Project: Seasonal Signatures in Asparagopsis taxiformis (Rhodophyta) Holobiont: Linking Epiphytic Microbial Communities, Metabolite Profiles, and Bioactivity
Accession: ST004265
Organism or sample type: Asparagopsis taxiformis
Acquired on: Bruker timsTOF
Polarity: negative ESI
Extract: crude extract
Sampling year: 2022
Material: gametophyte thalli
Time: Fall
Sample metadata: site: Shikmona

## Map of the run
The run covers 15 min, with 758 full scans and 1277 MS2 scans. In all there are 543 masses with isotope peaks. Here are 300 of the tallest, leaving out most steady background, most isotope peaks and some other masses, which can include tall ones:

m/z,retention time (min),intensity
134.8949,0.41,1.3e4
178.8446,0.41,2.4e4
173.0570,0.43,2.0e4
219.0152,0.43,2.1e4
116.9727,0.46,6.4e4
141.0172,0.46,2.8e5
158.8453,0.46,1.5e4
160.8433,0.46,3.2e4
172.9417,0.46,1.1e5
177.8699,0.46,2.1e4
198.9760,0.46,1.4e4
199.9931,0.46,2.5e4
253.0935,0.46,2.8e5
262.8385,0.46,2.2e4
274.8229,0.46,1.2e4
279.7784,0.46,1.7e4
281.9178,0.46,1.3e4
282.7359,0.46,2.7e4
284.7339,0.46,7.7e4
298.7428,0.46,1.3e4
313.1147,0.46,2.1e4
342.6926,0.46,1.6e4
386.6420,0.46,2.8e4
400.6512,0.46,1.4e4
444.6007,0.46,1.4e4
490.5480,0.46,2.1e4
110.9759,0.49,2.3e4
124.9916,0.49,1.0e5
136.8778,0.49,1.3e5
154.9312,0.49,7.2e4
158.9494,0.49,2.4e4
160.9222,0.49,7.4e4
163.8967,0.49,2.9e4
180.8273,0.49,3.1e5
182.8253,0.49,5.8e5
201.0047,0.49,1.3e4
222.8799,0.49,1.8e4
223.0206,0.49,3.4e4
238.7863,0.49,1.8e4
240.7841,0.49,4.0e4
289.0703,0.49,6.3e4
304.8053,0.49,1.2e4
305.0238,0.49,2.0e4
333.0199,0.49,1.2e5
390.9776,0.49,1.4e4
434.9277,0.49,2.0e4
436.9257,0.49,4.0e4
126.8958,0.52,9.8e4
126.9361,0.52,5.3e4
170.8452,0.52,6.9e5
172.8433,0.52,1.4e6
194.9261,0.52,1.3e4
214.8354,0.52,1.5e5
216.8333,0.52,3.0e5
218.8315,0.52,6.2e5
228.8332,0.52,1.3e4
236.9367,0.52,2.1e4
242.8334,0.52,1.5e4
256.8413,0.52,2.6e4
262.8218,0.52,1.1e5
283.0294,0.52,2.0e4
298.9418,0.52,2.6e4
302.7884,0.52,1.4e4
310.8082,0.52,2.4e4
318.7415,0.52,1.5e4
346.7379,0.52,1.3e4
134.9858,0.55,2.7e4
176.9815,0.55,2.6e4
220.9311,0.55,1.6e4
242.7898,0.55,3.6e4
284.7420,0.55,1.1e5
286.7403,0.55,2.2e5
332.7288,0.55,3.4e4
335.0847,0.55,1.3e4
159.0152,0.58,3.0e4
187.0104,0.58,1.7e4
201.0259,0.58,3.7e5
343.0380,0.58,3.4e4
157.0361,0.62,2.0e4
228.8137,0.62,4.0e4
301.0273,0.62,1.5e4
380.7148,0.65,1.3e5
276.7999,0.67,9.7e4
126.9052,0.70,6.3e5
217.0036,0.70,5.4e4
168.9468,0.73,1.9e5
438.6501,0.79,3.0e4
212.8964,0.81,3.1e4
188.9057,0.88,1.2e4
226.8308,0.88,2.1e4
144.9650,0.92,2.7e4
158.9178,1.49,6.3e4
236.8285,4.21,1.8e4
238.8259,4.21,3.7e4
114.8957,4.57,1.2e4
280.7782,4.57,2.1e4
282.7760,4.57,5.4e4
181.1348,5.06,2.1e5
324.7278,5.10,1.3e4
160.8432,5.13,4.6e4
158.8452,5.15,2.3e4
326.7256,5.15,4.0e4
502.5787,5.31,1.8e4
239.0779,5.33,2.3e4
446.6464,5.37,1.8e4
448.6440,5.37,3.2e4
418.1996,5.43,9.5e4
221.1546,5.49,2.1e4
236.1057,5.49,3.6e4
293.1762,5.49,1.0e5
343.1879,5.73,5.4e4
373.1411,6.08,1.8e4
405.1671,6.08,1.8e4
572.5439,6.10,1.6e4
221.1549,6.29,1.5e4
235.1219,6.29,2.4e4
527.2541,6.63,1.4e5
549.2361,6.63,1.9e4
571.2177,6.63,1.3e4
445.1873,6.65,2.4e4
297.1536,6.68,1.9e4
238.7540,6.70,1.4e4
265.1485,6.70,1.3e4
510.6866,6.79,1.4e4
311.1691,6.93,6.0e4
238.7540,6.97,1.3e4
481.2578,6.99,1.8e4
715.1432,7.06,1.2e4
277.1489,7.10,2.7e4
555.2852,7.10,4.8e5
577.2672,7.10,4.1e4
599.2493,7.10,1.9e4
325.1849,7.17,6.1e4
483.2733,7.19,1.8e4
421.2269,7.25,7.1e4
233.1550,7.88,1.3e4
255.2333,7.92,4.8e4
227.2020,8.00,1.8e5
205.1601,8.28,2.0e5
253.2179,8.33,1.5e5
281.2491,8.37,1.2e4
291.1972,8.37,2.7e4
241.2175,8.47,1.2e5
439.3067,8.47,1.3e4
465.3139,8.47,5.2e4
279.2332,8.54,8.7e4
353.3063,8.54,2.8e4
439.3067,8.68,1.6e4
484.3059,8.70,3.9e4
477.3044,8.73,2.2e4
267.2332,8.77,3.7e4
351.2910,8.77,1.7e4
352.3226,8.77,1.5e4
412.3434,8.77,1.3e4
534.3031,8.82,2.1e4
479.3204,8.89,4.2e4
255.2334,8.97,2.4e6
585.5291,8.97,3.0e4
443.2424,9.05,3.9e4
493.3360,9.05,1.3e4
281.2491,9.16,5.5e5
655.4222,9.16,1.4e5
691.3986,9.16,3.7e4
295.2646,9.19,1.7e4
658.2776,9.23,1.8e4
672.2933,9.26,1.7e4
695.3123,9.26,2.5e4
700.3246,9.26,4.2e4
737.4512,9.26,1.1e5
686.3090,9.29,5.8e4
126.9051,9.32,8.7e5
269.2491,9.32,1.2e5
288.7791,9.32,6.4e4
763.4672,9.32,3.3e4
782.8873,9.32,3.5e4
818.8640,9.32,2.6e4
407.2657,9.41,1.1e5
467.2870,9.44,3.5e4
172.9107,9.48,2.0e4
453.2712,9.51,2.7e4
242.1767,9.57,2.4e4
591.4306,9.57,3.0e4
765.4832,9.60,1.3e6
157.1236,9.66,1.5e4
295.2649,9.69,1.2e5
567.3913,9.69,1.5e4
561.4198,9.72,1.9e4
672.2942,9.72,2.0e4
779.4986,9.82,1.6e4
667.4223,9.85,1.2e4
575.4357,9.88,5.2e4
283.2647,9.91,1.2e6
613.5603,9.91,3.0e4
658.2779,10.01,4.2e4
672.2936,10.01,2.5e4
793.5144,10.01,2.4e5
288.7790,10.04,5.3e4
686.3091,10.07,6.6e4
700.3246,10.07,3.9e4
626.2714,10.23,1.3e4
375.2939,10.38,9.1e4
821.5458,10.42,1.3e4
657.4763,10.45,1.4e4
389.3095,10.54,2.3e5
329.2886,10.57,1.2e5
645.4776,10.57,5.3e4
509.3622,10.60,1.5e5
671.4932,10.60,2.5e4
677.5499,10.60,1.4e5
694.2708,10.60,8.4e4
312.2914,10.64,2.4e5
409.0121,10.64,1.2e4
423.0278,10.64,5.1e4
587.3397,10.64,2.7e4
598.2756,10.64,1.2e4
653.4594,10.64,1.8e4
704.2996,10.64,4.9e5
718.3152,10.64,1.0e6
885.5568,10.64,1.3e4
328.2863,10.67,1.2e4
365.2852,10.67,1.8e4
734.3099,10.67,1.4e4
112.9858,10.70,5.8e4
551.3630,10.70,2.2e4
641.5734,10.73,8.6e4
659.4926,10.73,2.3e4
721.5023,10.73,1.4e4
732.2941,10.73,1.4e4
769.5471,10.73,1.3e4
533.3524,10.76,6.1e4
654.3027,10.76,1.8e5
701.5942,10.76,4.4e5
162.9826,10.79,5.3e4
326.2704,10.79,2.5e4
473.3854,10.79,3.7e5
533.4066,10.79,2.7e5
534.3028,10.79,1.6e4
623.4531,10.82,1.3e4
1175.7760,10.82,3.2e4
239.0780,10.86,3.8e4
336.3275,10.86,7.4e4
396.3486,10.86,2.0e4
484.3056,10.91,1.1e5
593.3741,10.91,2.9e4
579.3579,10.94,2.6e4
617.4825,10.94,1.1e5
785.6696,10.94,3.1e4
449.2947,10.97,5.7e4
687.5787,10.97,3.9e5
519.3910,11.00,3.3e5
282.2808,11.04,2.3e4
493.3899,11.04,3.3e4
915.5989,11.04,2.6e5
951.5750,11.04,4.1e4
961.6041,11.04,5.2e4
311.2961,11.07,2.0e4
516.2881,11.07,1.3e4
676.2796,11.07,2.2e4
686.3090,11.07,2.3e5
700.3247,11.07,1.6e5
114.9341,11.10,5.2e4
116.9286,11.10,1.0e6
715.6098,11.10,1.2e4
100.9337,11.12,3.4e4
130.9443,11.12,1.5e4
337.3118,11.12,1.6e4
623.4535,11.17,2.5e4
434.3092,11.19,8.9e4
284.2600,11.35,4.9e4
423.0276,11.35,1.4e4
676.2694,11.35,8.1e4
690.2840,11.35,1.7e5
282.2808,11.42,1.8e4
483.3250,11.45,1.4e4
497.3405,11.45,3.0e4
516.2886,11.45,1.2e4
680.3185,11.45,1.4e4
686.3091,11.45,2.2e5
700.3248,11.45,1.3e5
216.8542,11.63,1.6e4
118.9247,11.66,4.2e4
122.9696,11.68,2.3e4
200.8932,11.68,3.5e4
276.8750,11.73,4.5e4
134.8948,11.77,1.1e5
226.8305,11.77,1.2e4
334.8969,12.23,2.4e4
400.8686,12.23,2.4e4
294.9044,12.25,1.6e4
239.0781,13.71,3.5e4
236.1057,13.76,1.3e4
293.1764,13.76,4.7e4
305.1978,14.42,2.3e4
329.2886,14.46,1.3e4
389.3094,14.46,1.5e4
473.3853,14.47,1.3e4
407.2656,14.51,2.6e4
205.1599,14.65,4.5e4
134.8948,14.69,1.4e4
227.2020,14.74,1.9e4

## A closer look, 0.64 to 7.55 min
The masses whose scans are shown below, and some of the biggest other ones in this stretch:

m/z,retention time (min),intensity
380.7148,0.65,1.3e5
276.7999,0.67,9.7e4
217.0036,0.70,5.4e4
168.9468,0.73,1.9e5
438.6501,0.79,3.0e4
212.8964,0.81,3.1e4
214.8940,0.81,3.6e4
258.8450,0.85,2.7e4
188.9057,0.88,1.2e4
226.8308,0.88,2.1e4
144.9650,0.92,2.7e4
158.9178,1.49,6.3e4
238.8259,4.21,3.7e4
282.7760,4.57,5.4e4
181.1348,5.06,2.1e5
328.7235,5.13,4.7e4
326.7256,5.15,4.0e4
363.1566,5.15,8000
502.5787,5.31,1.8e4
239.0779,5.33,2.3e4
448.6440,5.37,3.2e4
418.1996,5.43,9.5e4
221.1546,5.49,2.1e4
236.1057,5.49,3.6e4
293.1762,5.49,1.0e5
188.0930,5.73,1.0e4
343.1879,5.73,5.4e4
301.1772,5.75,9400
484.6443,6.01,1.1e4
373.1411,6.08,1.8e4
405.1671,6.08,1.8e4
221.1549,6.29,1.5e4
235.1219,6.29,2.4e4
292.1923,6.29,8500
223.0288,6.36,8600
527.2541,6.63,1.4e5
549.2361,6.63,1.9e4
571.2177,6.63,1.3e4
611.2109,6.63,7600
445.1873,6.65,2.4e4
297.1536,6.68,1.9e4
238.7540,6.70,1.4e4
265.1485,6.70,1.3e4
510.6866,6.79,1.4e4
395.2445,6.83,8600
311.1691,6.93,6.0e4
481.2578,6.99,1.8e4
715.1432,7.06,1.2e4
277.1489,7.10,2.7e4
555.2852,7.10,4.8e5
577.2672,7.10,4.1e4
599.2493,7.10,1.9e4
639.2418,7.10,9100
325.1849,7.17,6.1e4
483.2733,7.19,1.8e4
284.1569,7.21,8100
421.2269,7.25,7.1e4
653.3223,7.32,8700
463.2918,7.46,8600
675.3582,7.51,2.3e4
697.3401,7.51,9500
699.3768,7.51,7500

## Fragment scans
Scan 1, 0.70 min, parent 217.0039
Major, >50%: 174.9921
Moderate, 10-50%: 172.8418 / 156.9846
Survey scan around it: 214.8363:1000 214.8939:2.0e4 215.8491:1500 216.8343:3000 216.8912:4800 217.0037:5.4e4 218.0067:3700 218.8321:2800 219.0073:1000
Reads as inorganic or metal-containing ion. This scan alone may not settle the call.

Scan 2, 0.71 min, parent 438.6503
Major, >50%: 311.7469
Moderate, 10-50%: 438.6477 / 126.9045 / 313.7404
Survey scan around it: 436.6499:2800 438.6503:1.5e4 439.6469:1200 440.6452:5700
Reads as inorganic or metal-containing ion. This scan alone may not settle the call.

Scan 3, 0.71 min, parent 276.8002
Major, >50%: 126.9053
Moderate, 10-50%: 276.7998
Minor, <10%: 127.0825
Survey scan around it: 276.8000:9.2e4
Reads as inorganic or metal-containing ion. This scan alone may not settle the call.

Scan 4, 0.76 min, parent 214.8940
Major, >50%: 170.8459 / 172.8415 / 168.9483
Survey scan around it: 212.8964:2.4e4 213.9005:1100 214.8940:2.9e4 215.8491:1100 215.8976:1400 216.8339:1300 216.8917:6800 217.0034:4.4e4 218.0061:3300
Reads as inorganic or metal-containing ion. This scan alone may not settle the call.

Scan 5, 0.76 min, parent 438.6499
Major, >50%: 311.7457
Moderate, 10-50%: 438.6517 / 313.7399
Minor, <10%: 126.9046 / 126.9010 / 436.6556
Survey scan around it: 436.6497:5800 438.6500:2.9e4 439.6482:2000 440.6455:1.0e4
Reads as inorganic or metal-containing ion. This scan alone may not settle the call.

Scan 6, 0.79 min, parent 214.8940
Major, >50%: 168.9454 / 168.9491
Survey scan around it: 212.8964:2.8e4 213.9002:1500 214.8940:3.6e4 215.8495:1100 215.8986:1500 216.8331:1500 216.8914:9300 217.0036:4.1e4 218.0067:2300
Reads as inorganic or metal-containing ion. This scan alone may not settle the call.

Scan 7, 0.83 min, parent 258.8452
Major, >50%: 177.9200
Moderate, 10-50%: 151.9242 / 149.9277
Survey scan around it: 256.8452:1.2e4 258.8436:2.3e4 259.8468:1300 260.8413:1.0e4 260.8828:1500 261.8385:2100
Reads as inorganic or metal-containing ion.

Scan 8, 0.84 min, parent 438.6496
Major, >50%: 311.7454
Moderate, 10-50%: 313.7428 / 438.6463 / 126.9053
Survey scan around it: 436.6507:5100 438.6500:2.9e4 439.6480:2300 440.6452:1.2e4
Reads as inorganic or metal-containing ion. This scan alone may not settle the call.

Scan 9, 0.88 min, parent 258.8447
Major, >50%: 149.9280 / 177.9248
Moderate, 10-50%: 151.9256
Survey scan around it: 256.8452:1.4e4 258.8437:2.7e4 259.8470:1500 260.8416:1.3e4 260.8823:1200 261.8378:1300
Reads as inorganic or metal-containing ion.

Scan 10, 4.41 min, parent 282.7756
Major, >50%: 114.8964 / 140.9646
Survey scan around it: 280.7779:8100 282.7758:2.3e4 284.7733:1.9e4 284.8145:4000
Reads as inorganic or metal-containing ion. This scan alone may not settle the call.

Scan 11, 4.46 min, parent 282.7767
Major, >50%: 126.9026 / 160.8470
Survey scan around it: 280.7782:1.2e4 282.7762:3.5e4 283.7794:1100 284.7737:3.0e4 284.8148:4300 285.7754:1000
Reads as inorganic or metal-containing ion. This scan alone may not settle the call.

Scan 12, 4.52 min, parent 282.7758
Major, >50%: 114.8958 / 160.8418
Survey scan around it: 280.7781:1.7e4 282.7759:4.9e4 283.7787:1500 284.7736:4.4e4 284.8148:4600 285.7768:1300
Reads as inorganic or metal-containing ion. This scan alone may not settle the call.

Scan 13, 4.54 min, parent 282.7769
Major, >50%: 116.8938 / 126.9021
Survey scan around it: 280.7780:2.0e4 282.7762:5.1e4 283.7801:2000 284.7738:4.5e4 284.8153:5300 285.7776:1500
Reads as inorganic or metal-containing ion.

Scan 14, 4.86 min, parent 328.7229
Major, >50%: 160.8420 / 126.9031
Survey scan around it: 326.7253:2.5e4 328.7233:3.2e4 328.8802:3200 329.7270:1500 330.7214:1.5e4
Reads as inorganic or metal-containing ion. This scan alone may not settle the call.

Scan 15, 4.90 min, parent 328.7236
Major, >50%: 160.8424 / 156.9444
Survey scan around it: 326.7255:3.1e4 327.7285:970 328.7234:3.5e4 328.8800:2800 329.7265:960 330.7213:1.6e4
Reads as inorganic or metal-containing ion. This scan alone may not settle the call.

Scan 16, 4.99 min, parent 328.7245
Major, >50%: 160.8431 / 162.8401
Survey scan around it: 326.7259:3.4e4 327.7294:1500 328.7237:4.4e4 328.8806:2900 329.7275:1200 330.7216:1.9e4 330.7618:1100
Reads as inorganic or metal-containing ion. This scan alone may not settle the call.

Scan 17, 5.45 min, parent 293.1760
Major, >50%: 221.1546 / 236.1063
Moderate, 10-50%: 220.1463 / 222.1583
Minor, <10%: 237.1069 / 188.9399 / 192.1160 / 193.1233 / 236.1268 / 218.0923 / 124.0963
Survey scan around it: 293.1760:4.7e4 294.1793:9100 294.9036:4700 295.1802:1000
The ion is C17H25O4-.
Peak assignments:
236.1063 C13H16O4-•
221.1546 C14H21O2- (C3H4O2 lost)
220.1463 C14H20O2-•

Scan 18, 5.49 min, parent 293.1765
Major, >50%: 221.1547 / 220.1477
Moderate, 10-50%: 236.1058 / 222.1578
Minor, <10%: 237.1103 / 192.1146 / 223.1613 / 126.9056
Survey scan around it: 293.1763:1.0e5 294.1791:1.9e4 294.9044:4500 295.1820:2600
The ion is C17H25O4-.
Peak assignments:
236.1058 C13H16O4-•
221.1547 C14H21O2- (C3H4O2 lost)
220.1477 C14H20O2-•

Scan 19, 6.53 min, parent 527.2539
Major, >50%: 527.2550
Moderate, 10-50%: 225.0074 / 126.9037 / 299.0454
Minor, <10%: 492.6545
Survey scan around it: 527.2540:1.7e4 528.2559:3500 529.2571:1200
[M-H]- of SQMG 14:0, C23H44O11S.
Peak assignments:
527.2550 C23H43O11S- precursor
299.0454 C9H15O9S-
225.0074 C6H9O7S-

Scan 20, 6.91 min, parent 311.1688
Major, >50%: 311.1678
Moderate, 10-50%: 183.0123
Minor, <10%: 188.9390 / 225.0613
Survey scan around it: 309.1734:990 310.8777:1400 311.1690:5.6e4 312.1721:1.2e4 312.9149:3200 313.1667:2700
C17H27O3S-; most likely C17H28O3S as [M-H]-. No structure assigned. Likely class: Benzene and substituted derivatives.
Peak assignments:
311.1678 C17H27O3S- precursor
183.0123 C8H7O3S- (C9H20 lost)
Ranked candidates for C17H28O3S [M-H]-:
4-undecylbenzenesulfonic acid, CCCCCCCCCCCc1ccc(S(=O)(=O)O)cc1: 28%
C11-LAS, CCCCCCC(CCCC)c1ccc(S(=O)(=O)O)cc1: 13%
4-undecan-3-ylbenzenesulfonic acid, CCCCCCCCC(CC)c1ccc(S(=O)(=O)O)cc1: 10%
4-undecan-2-ylbenzenesulfonic acid, CCCCCCCCCC(C)c1ccc(S(=O)(=O)O)cc1: 4%
none of these: 45%

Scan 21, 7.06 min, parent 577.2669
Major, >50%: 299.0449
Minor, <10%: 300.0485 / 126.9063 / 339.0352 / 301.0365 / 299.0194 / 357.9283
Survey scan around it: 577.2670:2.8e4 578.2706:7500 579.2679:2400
A weak lead: SQMG 16:0, C25H48O11S, [M+Na-2H]-. This ion alone may not settle the call.
Peak assignments:
299.0449 C9H15O9S-

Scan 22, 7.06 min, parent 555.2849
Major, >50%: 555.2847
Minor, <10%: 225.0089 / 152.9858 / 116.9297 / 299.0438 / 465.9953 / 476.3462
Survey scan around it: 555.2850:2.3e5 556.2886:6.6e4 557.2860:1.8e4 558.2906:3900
Elutes with scan 21, and the two masses fit one molecule, C25H48O11S, as [M+Na-2H]- there and [M-H]- here. The ion is then C25H47O11S-.

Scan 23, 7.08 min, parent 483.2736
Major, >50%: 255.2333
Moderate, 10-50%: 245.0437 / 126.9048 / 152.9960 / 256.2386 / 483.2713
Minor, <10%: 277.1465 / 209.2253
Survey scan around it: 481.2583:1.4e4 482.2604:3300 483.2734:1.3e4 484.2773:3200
Level 3: LPG 16:0 | C22H45O9P | [M-H]-.
Peak assignments:
483.2713 C22H44O9P- precursor
255.2333 C16H31O2-
245.0437 C6H14O8P-
152.9960 C3H6O5P-

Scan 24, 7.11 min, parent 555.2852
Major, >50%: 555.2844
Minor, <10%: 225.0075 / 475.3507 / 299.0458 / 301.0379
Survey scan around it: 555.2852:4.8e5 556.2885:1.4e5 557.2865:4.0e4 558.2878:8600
Appears at about the same time as scan 21, and the two masses fit one molecule, C25H48O11S, as [M+Na-2H]- there and [M-H]- here. A weak lead: SQMG 16:0, C25H48O11S, [M-H]-.
Peak assignments:
555.2844 C25H47O11S- precursor
301.0379 C12H13O7S-
225.0075 C6H9O7S-

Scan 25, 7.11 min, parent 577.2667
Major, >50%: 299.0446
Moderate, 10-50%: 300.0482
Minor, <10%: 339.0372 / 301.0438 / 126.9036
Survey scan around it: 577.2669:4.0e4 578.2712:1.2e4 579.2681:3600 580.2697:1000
A weak lead: SQMG 16:0, C25H48O11S, [M+Na-2H]-. This ion alone may not settle the call.
Peak assignments:
339.0372 C9H16NaO10S-
299.0446 C9H15O9S-

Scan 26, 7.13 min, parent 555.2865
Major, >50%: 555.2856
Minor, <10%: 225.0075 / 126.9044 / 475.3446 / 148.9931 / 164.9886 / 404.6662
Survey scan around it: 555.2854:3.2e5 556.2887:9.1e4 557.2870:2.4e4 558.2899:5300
Elutes with scan 21, and the two masses fit one molecule, C25H48O11S, as [M+Na-2H]- there and [M-H]- here. So this ion is probably C25H47O11S-.

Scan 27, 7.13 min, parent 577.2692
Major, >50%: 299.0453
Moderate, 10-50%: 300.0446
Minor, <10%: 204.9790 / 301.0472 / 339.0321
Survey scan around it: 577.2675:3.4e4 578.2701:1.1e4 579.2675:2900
A weak lead: SQMG 16:0, C25H48O11S, [M+Na-2H]-. This ion alone may not settle the call.
Peak assignments:
299.0453 C9H15O9S-

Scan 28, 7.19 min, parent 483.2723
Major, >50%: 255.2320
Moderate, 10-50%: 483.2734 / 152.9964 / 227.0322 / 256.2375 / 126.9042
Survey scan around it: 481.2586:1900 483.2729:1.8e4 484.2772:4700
Lipid: LPG 16:0 (C22H45O9P, [M-H]-).
Peak assignments:
483.2734 C22H44O9P- precursor
255.2320 C16H31O2-
227.0322 C6H12O7P-
152.9964 C3H6O5P-

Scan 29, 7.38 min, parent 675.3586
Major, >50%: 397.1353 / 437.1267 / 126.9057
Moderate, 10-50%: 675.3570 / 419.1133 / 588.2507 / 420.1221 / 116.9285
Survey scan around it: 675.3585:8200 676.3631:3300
Best ion formula, uncertain: C31H56NaO14-.
Peak assignments:
675.3570 C31H56NaO14- precursor
437.1267 C15H26NaO13-
397.1353 C15H25O12-

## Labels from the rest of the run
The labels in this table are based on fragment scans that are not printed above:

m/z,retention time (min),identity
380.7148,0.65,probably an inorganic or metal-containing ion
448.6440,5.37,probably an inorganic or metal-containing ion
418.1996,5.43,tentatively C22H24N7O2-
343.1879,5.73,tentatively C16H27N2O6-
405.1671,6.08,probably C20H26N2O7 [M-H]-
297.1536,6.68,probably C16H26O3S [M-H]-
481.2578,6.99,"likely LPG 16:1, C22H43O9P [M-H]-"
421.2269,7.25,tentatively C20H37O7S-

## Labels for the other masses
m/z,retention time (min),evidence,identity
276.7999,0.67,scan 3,probably an inorganic or metal-containing ion
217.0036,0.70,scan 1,probably an inorganic or metal-containing ion
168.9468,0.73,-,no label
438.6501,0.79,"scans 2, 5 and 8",probably an inorganic or metal-containing ion
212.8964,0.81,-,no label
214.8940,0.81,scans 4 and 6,probably an inorganic or metal-containing ion
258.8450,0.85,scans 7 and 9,probably an inorganic or metal-containing ion
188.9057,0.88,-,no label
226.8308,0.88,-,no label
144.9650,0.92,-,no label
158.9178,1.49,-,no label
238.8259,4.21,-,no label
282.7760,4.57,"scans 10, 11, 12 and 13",probably an inorganic or metal-containing ion
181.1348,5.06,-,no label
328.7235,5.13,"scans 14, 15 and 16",probably an inorganic or metal-containing ion
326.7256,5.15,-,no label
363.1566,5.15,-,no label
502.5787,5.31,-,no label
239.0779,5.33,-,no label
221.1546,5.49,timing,probably an in-source fragment of the molecule that gives 293.1762 (C17H25O4-)
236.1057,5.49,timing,probably an in-source fragment of the molecule that gives 293.1762 (C17H25O4-)
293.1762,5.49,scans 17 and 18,C17H25O4-
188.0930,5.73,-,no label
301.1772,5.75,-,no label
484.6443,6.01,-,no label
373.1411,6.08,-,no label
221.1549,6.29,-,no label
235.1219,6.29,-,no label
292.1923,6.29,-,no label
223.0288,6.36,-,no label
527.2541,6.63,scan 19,"SQMG 14:0, C23H44O11S [M-H]-"
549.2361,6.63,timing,probably [M+Na-2H]- of the molecule that gives 527.2541 (SQMG 14:0)
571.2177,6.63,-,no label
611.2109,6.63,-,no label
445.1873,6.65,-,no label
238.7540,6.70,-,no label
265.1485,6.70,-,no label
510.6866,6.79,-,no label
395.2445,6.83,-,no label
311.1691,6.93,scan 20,probably C17H28O3S [M-H]-
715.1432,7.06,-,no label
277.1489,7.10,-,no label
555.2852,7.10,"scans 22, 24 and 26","tentatively SQMG 16:0, C25H48O11S [M-H]-"
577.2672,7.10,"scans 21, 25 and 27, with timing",probably [M+Na-2H]- of the molecule that gives 555.2852 (tentatively SQMG 16:0)
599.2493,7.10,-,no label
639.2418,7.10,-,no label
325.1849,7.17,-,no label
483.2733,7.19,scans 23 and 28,"LPG 16:0, C22H45O9P [M-H]-"
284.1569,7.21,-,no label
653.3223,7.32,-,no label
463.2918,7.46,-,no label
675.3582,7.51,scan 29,tentatively C31H56NaO14-
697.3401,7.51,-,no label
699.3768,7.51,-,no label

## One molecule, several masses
- At 6.63 min, 2 masses probably come from one molecule, SQMG 14:0 (C23H44O11S): 527.2541 [M-H]- and 549.2361 [M+Na-2H]-.
- At 7.10 min, 2 masses probably come from one molecule, tentatively SQMG 16:0 (C25H48O11S): 555.2852 [M-H]- and 577.2672 [M+Na-2H]-.